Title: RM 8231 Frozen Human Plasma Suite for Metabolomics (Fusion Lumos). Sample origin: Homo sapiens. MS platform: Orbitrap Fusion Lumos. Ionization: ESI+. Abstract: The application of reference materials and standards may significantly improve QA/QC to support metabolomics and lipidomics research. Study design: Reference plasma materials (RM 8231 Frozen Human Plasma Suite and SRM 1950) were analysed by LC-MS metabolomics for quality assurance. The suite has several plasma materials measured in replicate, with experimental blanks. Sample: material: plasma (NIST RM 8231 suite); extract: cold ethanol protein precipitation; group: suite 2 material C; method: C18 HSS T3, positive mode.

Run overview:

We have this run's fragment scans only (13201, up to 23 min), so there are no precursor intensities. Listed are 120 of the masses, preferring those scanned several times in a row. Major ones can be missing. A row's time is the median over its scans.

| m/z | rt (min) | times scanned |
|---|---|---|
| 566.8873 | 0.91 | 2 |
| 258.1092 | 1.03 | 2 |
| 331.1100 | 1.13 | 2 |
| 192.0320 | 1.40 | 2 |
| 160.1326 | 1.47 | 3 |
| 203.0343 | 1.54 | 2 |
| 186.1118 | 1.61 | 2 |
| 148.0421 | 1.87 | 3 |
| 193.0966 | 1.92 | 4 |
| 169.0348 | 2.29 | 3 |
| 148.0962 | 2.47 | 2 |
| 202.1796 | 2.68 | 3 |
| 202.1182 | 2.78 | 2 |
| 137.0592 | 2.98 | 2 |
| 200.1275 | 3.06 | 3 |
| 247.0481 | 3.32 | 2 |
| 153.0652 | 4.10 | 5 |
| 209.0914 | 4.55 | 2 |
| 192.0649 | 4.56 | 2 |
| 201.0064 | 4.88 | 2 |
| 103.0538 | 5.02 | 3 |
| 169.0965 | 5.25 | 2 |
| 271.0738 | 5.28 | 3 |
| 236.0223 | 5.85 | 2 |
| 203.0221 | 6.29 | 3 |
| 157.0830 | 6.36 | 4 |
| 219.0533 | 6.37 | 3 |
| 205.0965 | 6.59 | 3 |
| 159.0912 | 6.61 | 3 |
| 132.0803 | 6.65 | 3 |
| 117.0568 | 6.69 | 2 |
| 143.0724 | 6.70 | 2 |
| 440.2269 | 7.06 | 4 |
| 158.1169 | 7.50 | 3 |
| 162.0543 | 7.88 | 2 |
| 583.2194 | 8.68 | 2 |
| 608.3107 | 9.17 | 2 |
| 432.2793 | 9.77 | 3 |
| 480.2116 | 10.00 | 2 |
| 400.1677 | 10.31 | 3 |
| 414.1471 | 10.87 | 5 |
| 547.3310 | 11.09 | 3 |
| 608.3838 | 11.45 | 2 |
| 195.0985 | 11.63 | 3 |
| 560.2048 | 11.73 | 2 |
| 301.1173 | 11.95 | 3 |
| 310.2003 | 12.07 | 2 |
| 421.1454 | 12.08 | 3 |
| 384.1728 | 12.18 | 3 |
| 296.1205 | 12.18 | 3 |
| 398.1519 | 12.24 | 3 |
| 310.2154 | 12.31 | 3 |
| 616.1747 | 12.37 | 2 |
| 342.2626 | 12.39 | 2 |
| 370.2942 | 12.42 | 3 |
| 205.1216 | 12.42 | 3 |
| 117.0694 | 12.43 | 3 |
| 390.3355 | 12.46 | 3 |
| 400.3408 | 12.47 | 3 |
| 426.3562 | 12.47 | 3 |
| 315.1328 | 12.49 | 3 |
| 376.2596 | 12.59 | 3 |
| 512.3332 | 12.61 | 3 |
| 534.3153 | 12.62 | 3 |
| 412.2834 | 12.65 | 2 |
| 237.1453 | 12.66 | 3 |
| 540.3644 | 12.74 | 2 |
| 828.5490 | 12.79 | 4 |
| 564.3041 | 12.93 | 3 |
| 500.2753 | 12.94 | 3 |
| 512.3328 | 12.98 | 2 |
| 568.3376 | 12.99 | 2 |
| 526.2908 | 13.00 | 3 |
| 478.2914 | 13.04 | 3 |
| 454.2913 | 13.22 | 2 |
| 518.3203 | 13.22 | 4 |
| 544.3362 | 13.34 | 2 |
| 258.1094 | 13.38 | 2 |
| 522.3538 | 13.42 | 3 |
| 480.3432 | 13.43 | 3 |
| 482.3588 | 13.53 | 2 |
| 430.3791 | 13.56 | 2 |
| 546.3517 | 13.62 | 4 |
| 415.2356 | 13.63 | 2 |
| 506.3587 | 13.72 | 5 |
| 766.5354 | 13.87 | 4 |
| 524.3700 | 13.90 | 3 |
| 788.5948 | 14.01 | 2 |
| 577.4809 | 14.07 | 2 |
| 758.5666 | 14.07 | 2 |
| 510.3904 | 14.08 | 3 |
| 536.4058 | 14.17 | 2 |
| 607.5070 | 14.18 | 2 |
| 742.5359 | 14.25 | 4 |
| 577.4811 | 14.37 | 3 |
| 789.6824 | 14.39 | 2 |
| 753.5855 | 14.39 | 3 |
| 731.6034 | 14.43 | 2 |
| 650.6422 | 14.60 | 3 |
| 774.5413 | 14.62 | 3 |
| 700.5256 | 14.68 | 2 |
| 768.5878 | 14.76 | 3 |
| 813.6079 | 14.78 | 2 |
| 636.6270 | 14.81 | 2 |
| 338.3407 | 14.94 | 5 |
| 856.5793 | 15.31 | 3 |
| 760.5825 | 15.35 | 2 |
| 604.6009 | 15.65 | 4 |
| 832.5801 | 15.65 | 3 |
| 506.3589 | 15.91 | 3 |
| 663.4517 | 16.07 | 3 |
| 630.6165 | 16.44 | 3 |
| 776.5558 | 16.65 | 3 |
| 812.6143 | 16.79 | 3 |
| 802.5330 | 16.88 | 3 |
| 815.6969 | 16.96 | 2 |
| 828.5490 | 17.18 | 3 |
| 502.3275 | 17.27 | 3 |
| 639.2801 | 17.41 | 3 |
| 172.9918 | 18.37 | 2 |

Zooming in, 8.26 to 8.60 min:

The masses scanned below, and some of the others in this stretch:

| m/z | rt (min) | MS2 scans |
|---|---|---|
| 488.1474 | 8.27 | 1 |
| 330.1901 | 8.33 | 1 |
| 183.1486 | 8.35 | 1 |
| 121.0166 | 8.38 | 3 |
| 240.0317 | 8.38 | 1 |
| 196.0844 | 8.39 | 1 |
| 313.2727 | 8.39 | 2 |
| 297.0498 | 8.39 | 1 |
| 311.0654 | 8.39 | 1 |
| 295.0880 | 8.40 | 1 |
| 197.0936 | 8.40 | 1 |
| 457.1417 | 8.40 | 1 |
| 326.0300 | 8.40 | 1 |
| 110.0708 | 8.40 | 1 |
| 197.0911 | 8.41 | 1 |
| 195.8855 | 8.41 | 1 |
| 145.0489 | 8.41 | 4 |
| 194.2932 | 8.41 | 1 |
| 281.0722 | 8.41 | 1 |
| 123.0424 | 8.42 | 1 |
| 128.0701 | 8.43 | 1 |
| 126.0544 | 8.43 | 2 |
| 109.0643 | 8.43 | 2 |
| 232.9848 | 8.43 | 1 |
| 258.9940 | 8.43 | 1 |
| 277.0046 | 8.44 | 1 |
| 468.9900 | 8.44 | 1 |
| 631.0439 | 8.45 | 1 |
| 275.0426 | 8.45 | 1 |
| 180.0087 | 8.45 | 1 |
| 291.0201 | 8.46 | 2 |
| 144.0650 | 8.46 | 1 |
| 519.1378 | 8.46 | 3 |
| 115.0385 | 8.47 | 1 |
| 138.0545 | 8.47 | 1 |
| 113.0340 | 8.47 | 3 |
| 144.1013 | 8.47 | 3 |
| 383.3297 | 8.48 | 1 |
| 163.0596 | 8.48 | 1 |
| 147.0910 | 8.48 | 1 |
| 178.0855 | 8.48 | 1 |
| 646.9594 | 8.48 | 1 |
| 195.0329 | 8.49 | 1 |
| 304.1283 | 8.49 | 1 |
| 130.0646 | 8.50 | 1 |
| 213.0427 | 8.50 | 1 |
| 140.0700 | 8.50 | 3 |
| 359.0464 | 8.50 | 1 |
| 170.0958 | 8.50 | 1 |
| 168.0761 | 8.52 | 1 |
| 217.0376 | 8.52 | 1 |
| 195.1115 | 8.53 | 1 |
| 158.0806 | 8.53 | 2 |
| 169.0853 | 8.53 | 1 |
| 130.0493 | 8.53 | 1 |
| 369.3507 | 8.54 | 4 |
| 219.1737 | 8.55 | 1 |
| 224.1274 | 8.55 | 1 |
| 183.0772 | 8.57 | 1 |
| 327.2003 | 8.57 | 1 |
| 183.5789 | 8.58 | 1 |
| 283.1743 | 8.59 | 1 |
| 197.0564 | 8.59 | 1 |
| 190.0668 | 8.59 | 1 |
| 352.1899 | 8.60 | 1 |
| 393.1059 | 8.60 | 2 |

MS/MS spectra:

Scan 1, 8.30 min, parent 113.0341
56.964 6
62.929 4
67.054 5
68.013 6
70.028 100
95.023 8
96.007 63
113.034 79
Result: Tentatively Uracil, O=c1cc[nH]c(=O)[nH]1 (C4H4N2O2, [M+H]+).
Structure candidates for C4H4N2O2 [M+H]+, most likely first: Uracil, O=c1cc[nH]c(=O)[nH]1, p=61%; other, p=39%
Annotated peaks: 68.013 C3H2NO+ (CH3NO lost); 70.028 C3H4NO+ (HNCO lost); 95.023 C4H3N2O+ (H2O lost); 96.007 C4H2NO2+ (NH3 lost); 113.034 C4H5N2O2+ precursor

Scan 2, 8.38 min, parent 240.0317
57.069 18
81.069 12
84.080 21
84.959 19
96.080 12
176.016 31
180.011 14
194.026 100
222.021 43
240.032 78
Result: Tentative composition C10H10NO4S+.
Structure candidates for C10H9NO4S [M+H]+, most likely first: 3-(1,3-benzothiazol-2-yl)-2,3-dihydroxypropanoic acid, O=C(O)C(O)C(O)c1nc2ccccc2s1, p=26%; 2-hydroxy-2-(3-oxo-4H-1,4-benzothiazin-2-yl)acetic acid, O=C(O)C(O)C1Sc2ccccc2NC1=O, p=4%; 2-hydroxy-2-(3-oxo-4H-1,4-benzothiazin-6-yl)acetic acid, O=C1CSc2ccc(C(O)C(=O)O)cc2N1, p=3%; other, p=67%
Annotated peaks: 176.016 C9H6NOS+ (CH2O2 + H2O lost); 180.011 C8H6NO2S+ (C2H4O2 lost); 194.026 C9H8NO2S+ (CH2O2 lost); 222.021 C10H8NO3S+ (H2O lost); 240.032 C10H10NO4S+ precursor

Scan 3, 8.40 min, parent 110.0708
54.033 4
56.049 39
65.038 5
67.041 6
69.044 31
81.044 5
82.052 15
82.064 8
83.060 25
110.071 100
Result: Ion formula C5H8N3+; adduct and structure open.
Annotated peaks: 54.033 C3H4N+ (C2H4N2 lost); 56.049 C3H6N+ (C2H2N2 lost); 69.044 C3H5N2+ (C2H3N lost); 81.044 C4H5N2+ (CH3N lost); 83.060 C4H7N2+ (HCN lost); 110.071 C5H8N3+ precursor

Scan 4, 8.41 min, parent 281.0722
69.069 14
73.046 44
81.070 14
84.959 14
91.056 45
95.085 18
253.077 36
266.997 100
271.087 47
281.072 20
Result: Likely siloxane background ion.

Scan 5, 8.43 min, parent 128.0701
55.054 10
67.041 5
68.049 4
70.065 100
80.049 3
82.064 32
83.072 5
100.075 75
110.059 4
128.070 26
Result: Ion formula C6H10NO2+; adduct and structure open.
Annotated peaks: 55.054 C4H7+ (C2H3NO2 lost); 70.065 C4H8N+ (C2H2O2 lost); 82.064 C5H8N+ (CH2O2 lost); 100.075 C5H10NO+ (CO lost); 110.059 C6H8NO+ (H2O lost); 128.070 C6H10NO2+ precursor

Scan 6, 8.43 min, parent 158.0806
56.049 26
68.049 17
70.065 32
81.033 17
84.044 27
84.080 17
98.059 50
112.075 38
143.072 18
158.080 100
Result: Likely formula C7H11NO3 ([M+H]+, ion C7H12NO3+).
Structure candidates for C7H13NO4 [M+H-H2O]+, most likely first: Calistegin B2, OC1C2CCC(O)(N2)C(O)C1O, p=15%; other, p=85%
Annotated peaks: 56.049 C3H6N+; 68.049 C4H6N+ (C3H6O3 lost); 70.065 C4H8N+ (C3H4O3 lost); 81.033 C5H5O+ (C2H7NO2 lost); 84.044 C4H6NO+ (C3H6O2 lost); 84.080 C5H10N+ (C2H2O3 lost); 98.059 C5H8NO+ (C2H4O2 lost); 112.075 C6H10NO+ (CH2O2 lost); 158.080 C7H12NO3+ precursor

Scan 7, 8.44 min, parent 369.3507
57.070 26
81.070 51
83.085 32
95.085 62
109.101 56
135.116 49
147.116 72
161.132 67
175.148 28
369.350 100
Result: Ion formula C27H45+; adduct and structure open.
Structure candidates, most likely first: Cholestan-3-One, CC(C)CCCC(C)C1CCC2C3CCC4CC(=O)CCC4(C)C3CCC12C as [M+H-H2O]+, p=18%; 5-beta-cholestan-3-beta,6-beta-diol, CC(C)CCCC(C)C1CCC2C3CC(O)C4CC(O)CCC4(C)C3CCC12C as [M+H-2H2O]+, p=7%; 5beta-cholestane-3alpha,7alpha-diol, CC(C)CCCC(C)C1CCC2C3C(O)CC4CC(O)CCC4(C)C3CCC12C as [M+H-2H2O]+, p=6%; 5alpha-Hydroxycholesterol, CC(C)CCCC(C)C1CCC2C3CCC4(O)CC(O)CCC4(C)C3CCC12C as [M+H-2H2O]+, p=6%; CC(C)CCCC(C)C1CCC2C3CCC4CC(O)CC(O)C4(C)C3CCC12C as [M+H-2H2O]+, p=5%; other, p=58%
Annotated peaks: 57.070 C4H9+; 81.070 C6H9+; 83.085 C6H11+; 95.085 C7H11+; 109.101 C8H13+; 135.116 C10H15+; 147.116 C11H15+; 161.132 C12H17+; 175.148 C13H19+; 369.350 C27H45+ precursor

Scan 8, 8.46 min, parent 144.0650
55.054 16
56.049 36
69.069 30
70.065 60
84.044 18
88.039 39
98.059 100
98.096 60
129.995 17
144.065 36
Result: Ion formula C6H10NO3+; adduct and structure open.
Annotated peaks: 55.054 C4H7+ (C2H3NO3 lost); 56.049 C3H6N+ (C3H4O3 lost); 69.069 C5H9+ (CHNO3 lost); 70.065 C4H8N+ (C2H2O3 lost); 84.044 C4H6NO+ (C2H4O2 lost); 88.039 C3H6NO2+ (C3H4O lost); 98.059 C5H8NO+ (CH2O2 lost); 144.065 C6H10NO3+ precursor

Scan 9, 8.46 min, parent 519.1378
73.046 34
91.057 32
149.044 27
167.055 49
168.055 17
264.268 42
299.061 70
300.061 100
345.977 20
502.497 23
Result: Likely siloxane background ion. A better scan would help confirm this.

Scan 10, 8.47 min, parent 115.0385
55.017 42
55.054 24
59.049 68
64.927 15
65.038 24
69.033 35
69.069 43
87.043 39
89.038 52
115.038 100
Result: Mass differences fit CO to 87.043, CH2O2 to 69.033, C2H4O2 to 55.017. Low-mass fragments fit 87.043 C4H7O2+, 69.033 C4H5O+, 65.038 C5H5+, 59.049 C3H7O+, 55.054 C4H7+, 55.017 C3H3O+.

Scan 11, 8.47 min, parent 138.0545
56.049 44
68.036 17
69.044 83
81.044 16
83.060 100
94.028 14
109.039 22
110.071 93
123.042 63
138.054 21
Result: Ion formula C7H8NO2+; adduct and structure open. Much of the strong signal is not assigned to this ion.

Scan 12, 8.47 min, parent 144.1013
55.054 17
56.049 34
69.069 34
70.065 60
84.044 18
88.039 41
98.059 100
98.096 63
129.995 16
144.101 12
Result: Ion formula C7H14NO2+; adduct and structure open.
Annotated peaks: 55.054 C4H7+ (C3H7NO2 lost); 56.049 C3H6N+ (C4H8O2 lost); 69.069 C5H9+ (C2H5NO2 lost); 70.065 C4H8N+ (C3H6O2 lost); 84.044 C4H6NO+ (C3H8O lost); 88.039 C3H6NO2+ (C4H8 lost); 98.059 C5H8NO+ (C2H6O lost); 98.096 C6H12N+ (CH2O2 lost); 144.101 C7H14NO2+ precursor

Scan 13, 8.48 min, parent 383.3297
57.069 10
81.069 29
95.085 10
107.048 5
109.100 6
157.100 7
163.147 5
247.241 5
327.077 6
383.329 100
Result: Tentatively 3,5-cholestadien-7-one, CC(C)CCCC(C)C1CCC2C3C(=O)C=C4C=CCCC4(C)C3CCC12C or a related isomer (C27H42O, [M+H]+).
Structure candidates for C27H42O [M+H]+, most likely first: 3,5-cholestadien-7-one, CC(C)CCCC(C)C1CCC2C3C(=O)C=C4C=CCCC4(C)C3CCC12C, p=41%; CC(C)CCCC(C)C1CCC2C3=CC=C4CC(=O)CCC4(C)C3CCC21C, p=20%; CC(C)CCCC(C)C1CCC2C3=CC(=O)C4CC=CCC4(C)C3CCC21C, p=6%; other, p=33%
Annotated peaks: 57.069 C4H9+; 81.069 C6H9+; 95.085 C7H11+; 107.048 C7H7O+; 109.100 C8H13+; 157.100 C12H13+; 163.147 C12H19+; 247.241 C18H31+; 383.329 C27H43O+ precursor

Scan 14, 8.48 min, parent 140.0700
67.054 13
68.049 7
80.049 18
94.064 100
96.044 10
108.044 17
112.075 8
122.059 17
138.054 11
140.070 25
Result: Ion formula C7H10NO2+; adduct and structure open.
Annotated peaks: 67.054 C5H7+ (C2H3NO2 lost); 68.049 C4H6N+ (C3H4O2 lost); 80.049 C5H6N+ (C2H4O2 lost); 94.064 C6H8N+ (CH2O2 lost); 96.044 C5H6NO+ (C2H4O lost); 108.044 C6H6NO+ (CH4O lost); 112.075 C6H10NO+ (CO lost); 122.059 C7H8NO+ (H2O lost); 140.070 C7H10NO2+ precursor

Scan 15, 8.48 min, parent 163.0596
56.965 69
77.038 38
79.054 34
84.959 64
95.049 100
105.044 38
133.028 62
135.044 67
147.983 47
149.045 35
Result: Tentative composition C6H11O5+.

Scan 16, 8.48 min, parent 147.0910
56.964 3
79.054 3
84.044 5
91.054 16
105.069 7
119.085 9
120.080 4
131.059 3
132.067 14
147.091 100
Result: Tentatively Dimethylbenzimidazole, Cc1cc2nc[nH]c2cc1C (C9H10N2, [M+H]+).
Structure candidates for C9H10N2 [M+H]+, most likely first: Dimethylbenzimidazole, Cc1cc2nc[nH]c2cc1C, p=58%; 5-methyl-1,5-dihydrocyclohepta[d]imidazole, CC1C=CC=c2[nH]cnc2=C1, p=5%; other, p=37%
Annotated peaks: 79.054 C6H7+ (C3H4N2 lost); 91.054 C7H7+ (C2H4N2 lost); 105.069 C8H9+ (CH2N2 lost); 120.080 C8H10N+ (HCN lost); 131.059 C8H7N2+ (CH4 lost); 132.067 C8H8N2+•; 147.091 C9H11N2+ precursor

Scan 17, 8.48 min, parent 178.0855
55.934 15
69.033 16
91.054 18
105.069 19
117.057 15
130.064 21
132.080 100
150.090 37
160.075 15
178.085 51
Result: Ion formula C10H12NO2+; adduct and structure open.
Annotated peaks: 69.033 C4H5O+; 91.054 C7H7+ (C3H5NO2 lost); 105.069 C8H9+ (C2H3NO2 lost); 117.057 C8H7N+•; 130.064 C9H8N+ (CH4O2 lost); 132.080 C9H10N+ (CH2O2 lost); 150.090 C9H12NO+ (CO lost); 160.075 C10H10NO+ (H2O lost); 178.085 C10H12NO2+ precursor

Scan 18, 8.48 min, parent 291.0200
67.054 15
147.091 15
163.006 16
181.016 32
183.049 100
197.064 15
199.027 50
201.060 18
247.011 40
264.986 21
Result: Likely metal adduct ion. A better scan would help confirm this.

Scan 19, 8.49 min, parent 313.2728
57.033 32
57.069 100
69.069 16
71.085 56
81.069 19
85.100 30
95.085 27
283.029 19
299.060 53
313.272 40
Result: Tentatively the lipid MG 16:0 (C19H38O4, [M+H-H2O]+).
Annotated peaks: 57.033 C3H5O+; 57.069 C4H9+; 69.069 C5H9+; 71.085 C5H11+; 81.069 C6H9+; 85.100 C6H13+; 95.085 C7H11+; 313.272 C19H37O3+ precursor

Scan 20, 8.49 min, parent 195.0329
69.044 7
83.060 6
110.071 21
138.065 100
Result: Low-mass fragments fit 83.060 C4H7N2+, 69.044 C3H5N2+.

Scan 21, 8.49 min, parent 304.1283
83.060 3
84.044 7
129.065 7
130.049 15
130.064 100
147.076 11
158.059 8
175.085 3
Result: [M+H]+ of C15H17N3O4, probably indol-3-ylacetylglutamine, NC(=O)CCC(NC(=O)Cc1c[nH]c2ccccc12)C(=O)O. Class: Carboxylic acids and derivatives.
Structure candidates for C15H17N3O4 [M+H]+, most likely first: indol-3-ylacetylglutamine, NC(=O)CCC(NC(=O)Cc1c[nH]c2ccccc12)C(=O)O, p=72%; other, p=28%
Annotated peaks: 84.044 C4H6NO+; 129.065 C5H9N2O2+; 130.049 C5H8NO3+ (piece *C(CCC(N)=O)C(=O)O); 130.064 C9H8N+ indolylmethyl (quinolinium); 147.076 C5H11N2O3+ (piece *NC(CCC(N)=O)C(=O)O); 158.059 C10H8NO+ (piece *C(=O)Cc1c[nH]c2ccccc12)

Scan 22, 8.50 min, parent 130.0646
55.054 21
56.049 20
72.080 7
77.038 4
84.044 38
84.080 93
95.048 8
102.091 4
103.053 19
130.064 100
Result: Tentative composition C9H8N+.

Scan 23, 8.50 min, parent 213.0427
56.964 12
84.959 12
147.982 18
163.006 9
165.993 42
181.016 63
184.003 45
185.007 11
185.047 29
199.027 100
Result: Probably not a sample metabolite as such: calcium adduct ion, CaC8H13O4+.

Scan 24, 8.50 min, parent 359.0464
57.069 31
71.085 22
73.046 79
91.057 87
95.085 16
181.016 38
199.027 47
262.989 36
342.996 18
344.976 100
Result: Low-mass fragments fit 95.085 C7H11+, 71.085 C5H11+, 57.069 C4H9+.

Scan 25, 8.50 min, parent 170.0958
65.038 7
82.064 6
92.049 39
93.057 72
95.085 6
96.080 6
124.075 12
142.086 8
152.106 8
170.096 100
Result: Ion formula C12H12N+; adduct and structure open.
Annotated peaks: 65.038 C5H5+; 82.064 C5H8N+ (C7H4 lost); 92.049 C6H6N+ (C6H6 lost); 93.057 C6H7N+•; 170.096 C12H12N+ precursor

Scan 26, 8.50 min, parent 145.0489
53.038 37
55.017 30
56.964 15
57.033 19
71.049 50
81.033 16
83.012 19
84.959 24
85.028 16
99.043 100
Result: Ion formula C6H9O4+; adduct and structure open.
Annotated peaks: 53.038 C4H5+ (C2H4O4 lost); 55.017 C3H3O+ (C3H6O3 lost); 57.033 C3H5O+ (C3H4O3 lost); 71.049 C4H7O+ (C2H2O3 lost); 81.033 C5H5O+ (CH2O2 + H2O lost); 83.012 C4H3O2+ (C2H6O2 lost); 85.028 C4H5O2+ (C2H4O2 lost); 99.043 C5H7O2+ (CH2O2 lost)

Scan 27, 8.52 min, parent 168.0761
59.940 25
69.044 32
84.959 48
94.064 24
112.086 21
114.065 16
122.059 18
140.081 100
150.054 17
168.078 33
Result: Tentative composition C7H10N3O2+.
Annotated peaks: 69.044 C3H5N2+ (C4H5NO2 lost); 94.064 C6H8N+ (CH2N2O2 lost); 112.086 C5H10N3+ (C2O2 lost); 114.065 C4H8N3O+ (C3H2O lost); 140.081 C6H10N3O+ (CO lost)

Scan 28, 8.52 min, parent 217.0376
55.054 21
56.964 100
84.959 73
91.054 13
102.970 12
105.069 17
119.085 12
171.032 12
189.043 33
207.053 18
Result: Mass differences fit CO to 189.043, CH2O2 to 171.032. Low-mass fragments fit 55.054 C4H7+.

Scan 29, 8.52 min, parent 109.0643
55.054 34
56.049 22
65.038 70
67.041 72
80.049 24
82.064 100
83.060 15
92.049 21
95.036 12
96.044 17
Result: Likely formula C7H8O ([M+H]+, ion C7H9O+). Much of the strong signal is not assigned to this ion.

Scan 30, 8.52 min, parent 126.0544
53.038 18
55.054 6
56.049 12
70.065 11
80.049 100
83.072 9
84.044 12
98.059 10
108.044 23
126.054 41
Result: Likely formula C6H7NO2 ([M+H]+, ion C6H8NO2+).
Structure candidates for C6H7NO2 [M+H]+, most likely first: 4-Aminocatechol, Nc1ccc(O)c(O)c1, p=12%; 4-iminocyclohexa-1,5-diene-1,3-diol, N=C1C=CC(O)=CC1O, p=4%; 3-aminobenzene-1,2-diol, Nc1cccc(O)c1O, p=3%; other, p=81%
Annotated peaks: 53.038 C4H5+ (C2H3NO2 lost); 55.054 C4H7+ (C2HNO2 lost); 56.049 C3H6N+ (C3H2O2 lost); 70.065 C4H8N+ (C2O2 lost); 80.049 C5H6N+ (CH2O2 lost); 84.044 C4H6NO+ (C2H2O lost); 98.059 C5H8NO+ (CO lost); 108.044 C6H6NO+ (H2O lost); 126.054 C6H8NO2+ precursor

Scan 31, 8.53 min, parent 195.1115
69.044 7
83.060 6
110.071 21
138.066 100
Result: Low-mass fragments fit 138.066 C6H8N3O+, 83.060 C4H7N2+, 69.044 C3H5N2+.

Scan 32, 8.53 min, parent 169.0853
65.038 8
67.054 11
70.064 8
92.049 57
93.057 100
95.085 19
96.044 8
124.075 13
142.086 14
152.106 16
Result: Ion formula C9H13O3+; adduct and structure open. A better scan would help confirm this. Much of the strong signal is not assigned to this ion.

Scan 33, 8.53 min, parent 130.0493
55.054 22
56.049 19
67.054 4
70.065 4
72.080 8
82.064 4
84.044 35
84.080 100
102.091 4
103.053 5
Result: Likely formula C5H7NO3 ([M+H]+, ion C5H8NO3+).

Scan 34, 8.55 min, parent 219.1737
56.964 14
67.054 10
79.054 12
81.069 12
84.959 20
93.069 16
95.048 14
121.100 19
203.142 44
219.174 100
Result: Ion formula C15H23O+; adduct and structure open.
Structure candidates for C15H24O2 [M+H-H2O]+, most likely first: 3,5-Di-tert-butyl-4-hydroxybenzyl alcohol, CC(C)(C)c1cc(CO)cc(C(C)(C)C)c1O, p=28%; other, p=72%
Annotated peaks: 67.054 C5H7+; 79.054 C6H7+; 81.069 C6H9+; 93.069 C7H9+; 95.048 C6H7O+; 121.100 C9H13+ (C6H10O lost); 203.142 C14H19O+ (CH4 lost); 219.174 C15H23O+ precursor

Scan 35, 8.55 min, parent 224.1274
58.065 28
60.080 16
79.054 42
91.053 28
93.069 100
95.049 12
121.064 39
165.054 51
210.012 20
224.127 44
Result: Ion formula C12H18NO3+; adduct and structure open.
Structure candidates for C12H18NO3 [M]+, most likely first: tyrosine betaine, C[N+](C)(C)C(Cc1ccc(O)cc1)C(=O)O, p=10%; C[N+](C)(C)CC(OC(=O)O)c1ccccc1 (in silico), p=5%; other, p=85%
Annotated peaks: 58.065 C3H8N+; 60.080 C3H10N+; 79.054 C6H7+; 91.053 C7H7+; 93.069 C7H9+; 95.049 C6H7O+; 121.064 C8H9O+; 165.054 C9H9O3+ (C3H9N lost); 224.127 C12H18NO3+ precursor

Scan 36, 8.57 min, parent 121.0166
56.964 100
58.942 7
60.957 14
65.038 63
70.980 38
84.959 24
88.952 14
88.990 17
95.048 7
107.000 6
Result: Probably not a sample metabolite as such: calcium adduct ion, CaC2H9O3+.

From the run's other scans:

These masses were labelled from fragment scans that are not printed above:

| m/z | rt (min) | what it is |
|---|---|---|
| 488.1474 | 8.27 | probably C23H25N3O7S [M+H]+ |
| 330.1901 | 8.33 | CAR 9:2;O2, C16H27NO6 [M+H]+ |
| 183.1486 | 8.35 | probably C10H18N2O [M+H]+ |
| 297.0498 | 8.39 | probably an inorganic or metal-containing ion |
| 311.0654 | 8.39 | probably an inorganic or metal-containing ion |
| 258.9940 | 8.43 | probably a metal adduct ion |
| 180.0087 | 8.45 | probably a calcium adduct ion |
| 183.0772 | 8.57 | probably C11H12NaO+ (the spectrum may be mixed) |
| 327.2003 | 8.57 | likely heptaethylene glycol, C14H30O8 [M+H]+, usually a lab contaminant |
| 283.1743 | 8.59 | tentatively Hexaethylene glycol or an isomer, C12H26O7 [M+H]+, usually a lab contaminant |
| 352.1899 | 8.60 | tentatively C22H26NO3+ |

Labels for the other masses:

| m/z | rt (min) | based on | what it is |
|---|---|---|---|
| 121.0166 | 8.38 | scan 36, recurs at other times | probably a calcium adduct ion (perhaps background, or a peak's tail) |
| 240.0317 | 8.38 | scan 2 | tentatively C10H10NO4S+ |
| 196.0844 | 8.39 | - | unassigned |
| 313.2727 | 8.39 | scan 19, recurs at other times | tentatively MG 16:0, C19H38O4 [M+H-H2O]+ (perhaps background, or a peak's tail) |
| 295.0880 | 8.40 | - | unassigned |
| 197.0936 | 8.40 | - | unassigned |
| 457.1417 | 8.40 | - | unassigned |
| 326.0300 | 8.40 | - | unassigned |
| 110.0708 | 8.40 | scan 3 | C5H8N3+ |
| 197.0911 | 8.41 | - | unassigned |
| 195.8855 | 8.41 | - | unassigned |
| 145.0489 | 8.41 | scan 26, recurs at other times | C6H9O4+ (perhaps background, or a peak's tail) |
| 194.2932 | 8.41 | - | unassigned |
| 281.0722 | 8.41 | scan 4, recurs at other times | probably a siloxane background ion (perhaps background, or a peak's tail) |
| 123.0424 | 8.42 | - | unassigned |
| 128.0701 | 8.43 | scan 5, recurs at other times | C6H10NO2+ (perhaps background, or a peak's tail) |
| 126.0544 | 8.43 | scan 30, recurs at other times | probably C6H7NO2 [M+H]+ (perhaps background, or a peak's tail) |
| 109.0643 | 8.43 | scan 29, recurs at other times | probably C7H8O [M+H]+ (the spectrum may be mixed) (perhaps background, or a peak's tail) |
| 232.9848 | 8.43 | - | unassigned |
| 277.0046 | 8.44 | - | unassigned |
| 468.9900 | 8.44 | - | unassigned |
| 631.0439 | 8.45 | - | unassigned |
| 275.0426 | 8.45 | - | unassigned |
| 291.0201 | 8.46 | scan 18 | probably a metal adduct ion |
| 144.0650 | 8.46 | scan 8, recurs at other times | C6H10NO3+ (perhaps background, or a peak's tail) |
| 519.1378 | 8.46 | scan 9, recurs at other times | probably a siloxane background ion (perhaps background, or a peak's tail) |
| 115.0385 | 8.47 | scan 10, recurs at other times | unassigned (perhaps background, or a peak's tail) |
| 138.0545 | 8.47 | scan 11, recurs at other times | probably C7H8NO2+ (the spectrum may be mixed) (perhaps background, or a peak's tail) |
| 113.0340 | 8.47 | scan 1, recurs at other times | tentatively Uracil, C4H4N2O2 [M+H]+ (perhaps background, or a peak's tail) |
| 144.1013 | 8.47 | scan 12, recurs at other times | C7H14NO2+ (perhaps background, or a peak's tail) |
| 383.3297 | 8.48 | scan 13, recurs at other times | tentatively 3,5-cholestadien-7-one or an isomer, C27H42O [M+H]+ (perhaps background, or a peak's tail) |
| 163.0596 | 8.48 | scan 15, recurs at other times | tentatively C6H11O5+ (perhaps background, or a peak's tail) |
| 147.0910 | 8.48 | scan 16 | tentatively Dimethylbenzimidazole, C9H10N2 [M+H]+ |
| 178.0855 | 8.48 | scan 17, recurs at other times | C10H12NO2+ (perhaps background, or a peak's tail) |
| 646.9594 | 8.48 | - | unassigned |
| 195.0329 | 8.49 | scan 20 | unassigned |
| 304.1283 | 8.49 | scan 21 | likely indol-3-ylacetylglutamine, C15H17N3O4 [M+H]+ |
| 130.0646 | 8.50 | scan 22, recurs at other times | tentatively C9H8N+ (perhaps background, or a peak's tail) |
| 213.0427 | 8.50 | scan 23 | probably a calcium adduct ion |
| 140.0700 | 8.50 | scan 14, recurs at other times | C7H10NO2+ (perhaps background, or a peak's tail) |
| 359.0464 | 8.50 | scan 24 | unassigned |
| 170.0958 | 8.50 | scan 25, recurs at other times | C12H12N+ (perhaps background, or a peak's tail) |
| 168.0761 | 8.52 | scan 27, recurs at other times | tentatively C7H10N3O2+ (perhaps background, or a peak's tail) |
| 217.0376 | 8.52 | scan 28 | unassigned |
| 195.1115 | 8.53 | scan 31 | unassigned |
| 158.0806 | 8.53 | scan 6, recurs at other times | probably C7H11NO3 [M+H]+ (perhaps background, or a peak's tail) |
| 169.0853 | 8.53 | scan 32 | probably C9H13O3+ (the spectrum may be mixed) |
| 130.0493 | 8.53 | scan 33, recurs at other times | probably C5H7NO3 [M+H]+ (perhaps background, or a peak's tail) |
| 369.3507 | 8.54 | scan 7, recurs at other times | C27H45+ (perhaps background, or a peak's tail) |
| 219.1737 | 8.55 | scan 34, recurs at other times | C15H23O+ (perhaps background, or a peak's tail) |
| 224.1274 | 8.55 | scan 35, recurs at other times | C12H18NO3+ (perhaps background, or a peak's tail) |
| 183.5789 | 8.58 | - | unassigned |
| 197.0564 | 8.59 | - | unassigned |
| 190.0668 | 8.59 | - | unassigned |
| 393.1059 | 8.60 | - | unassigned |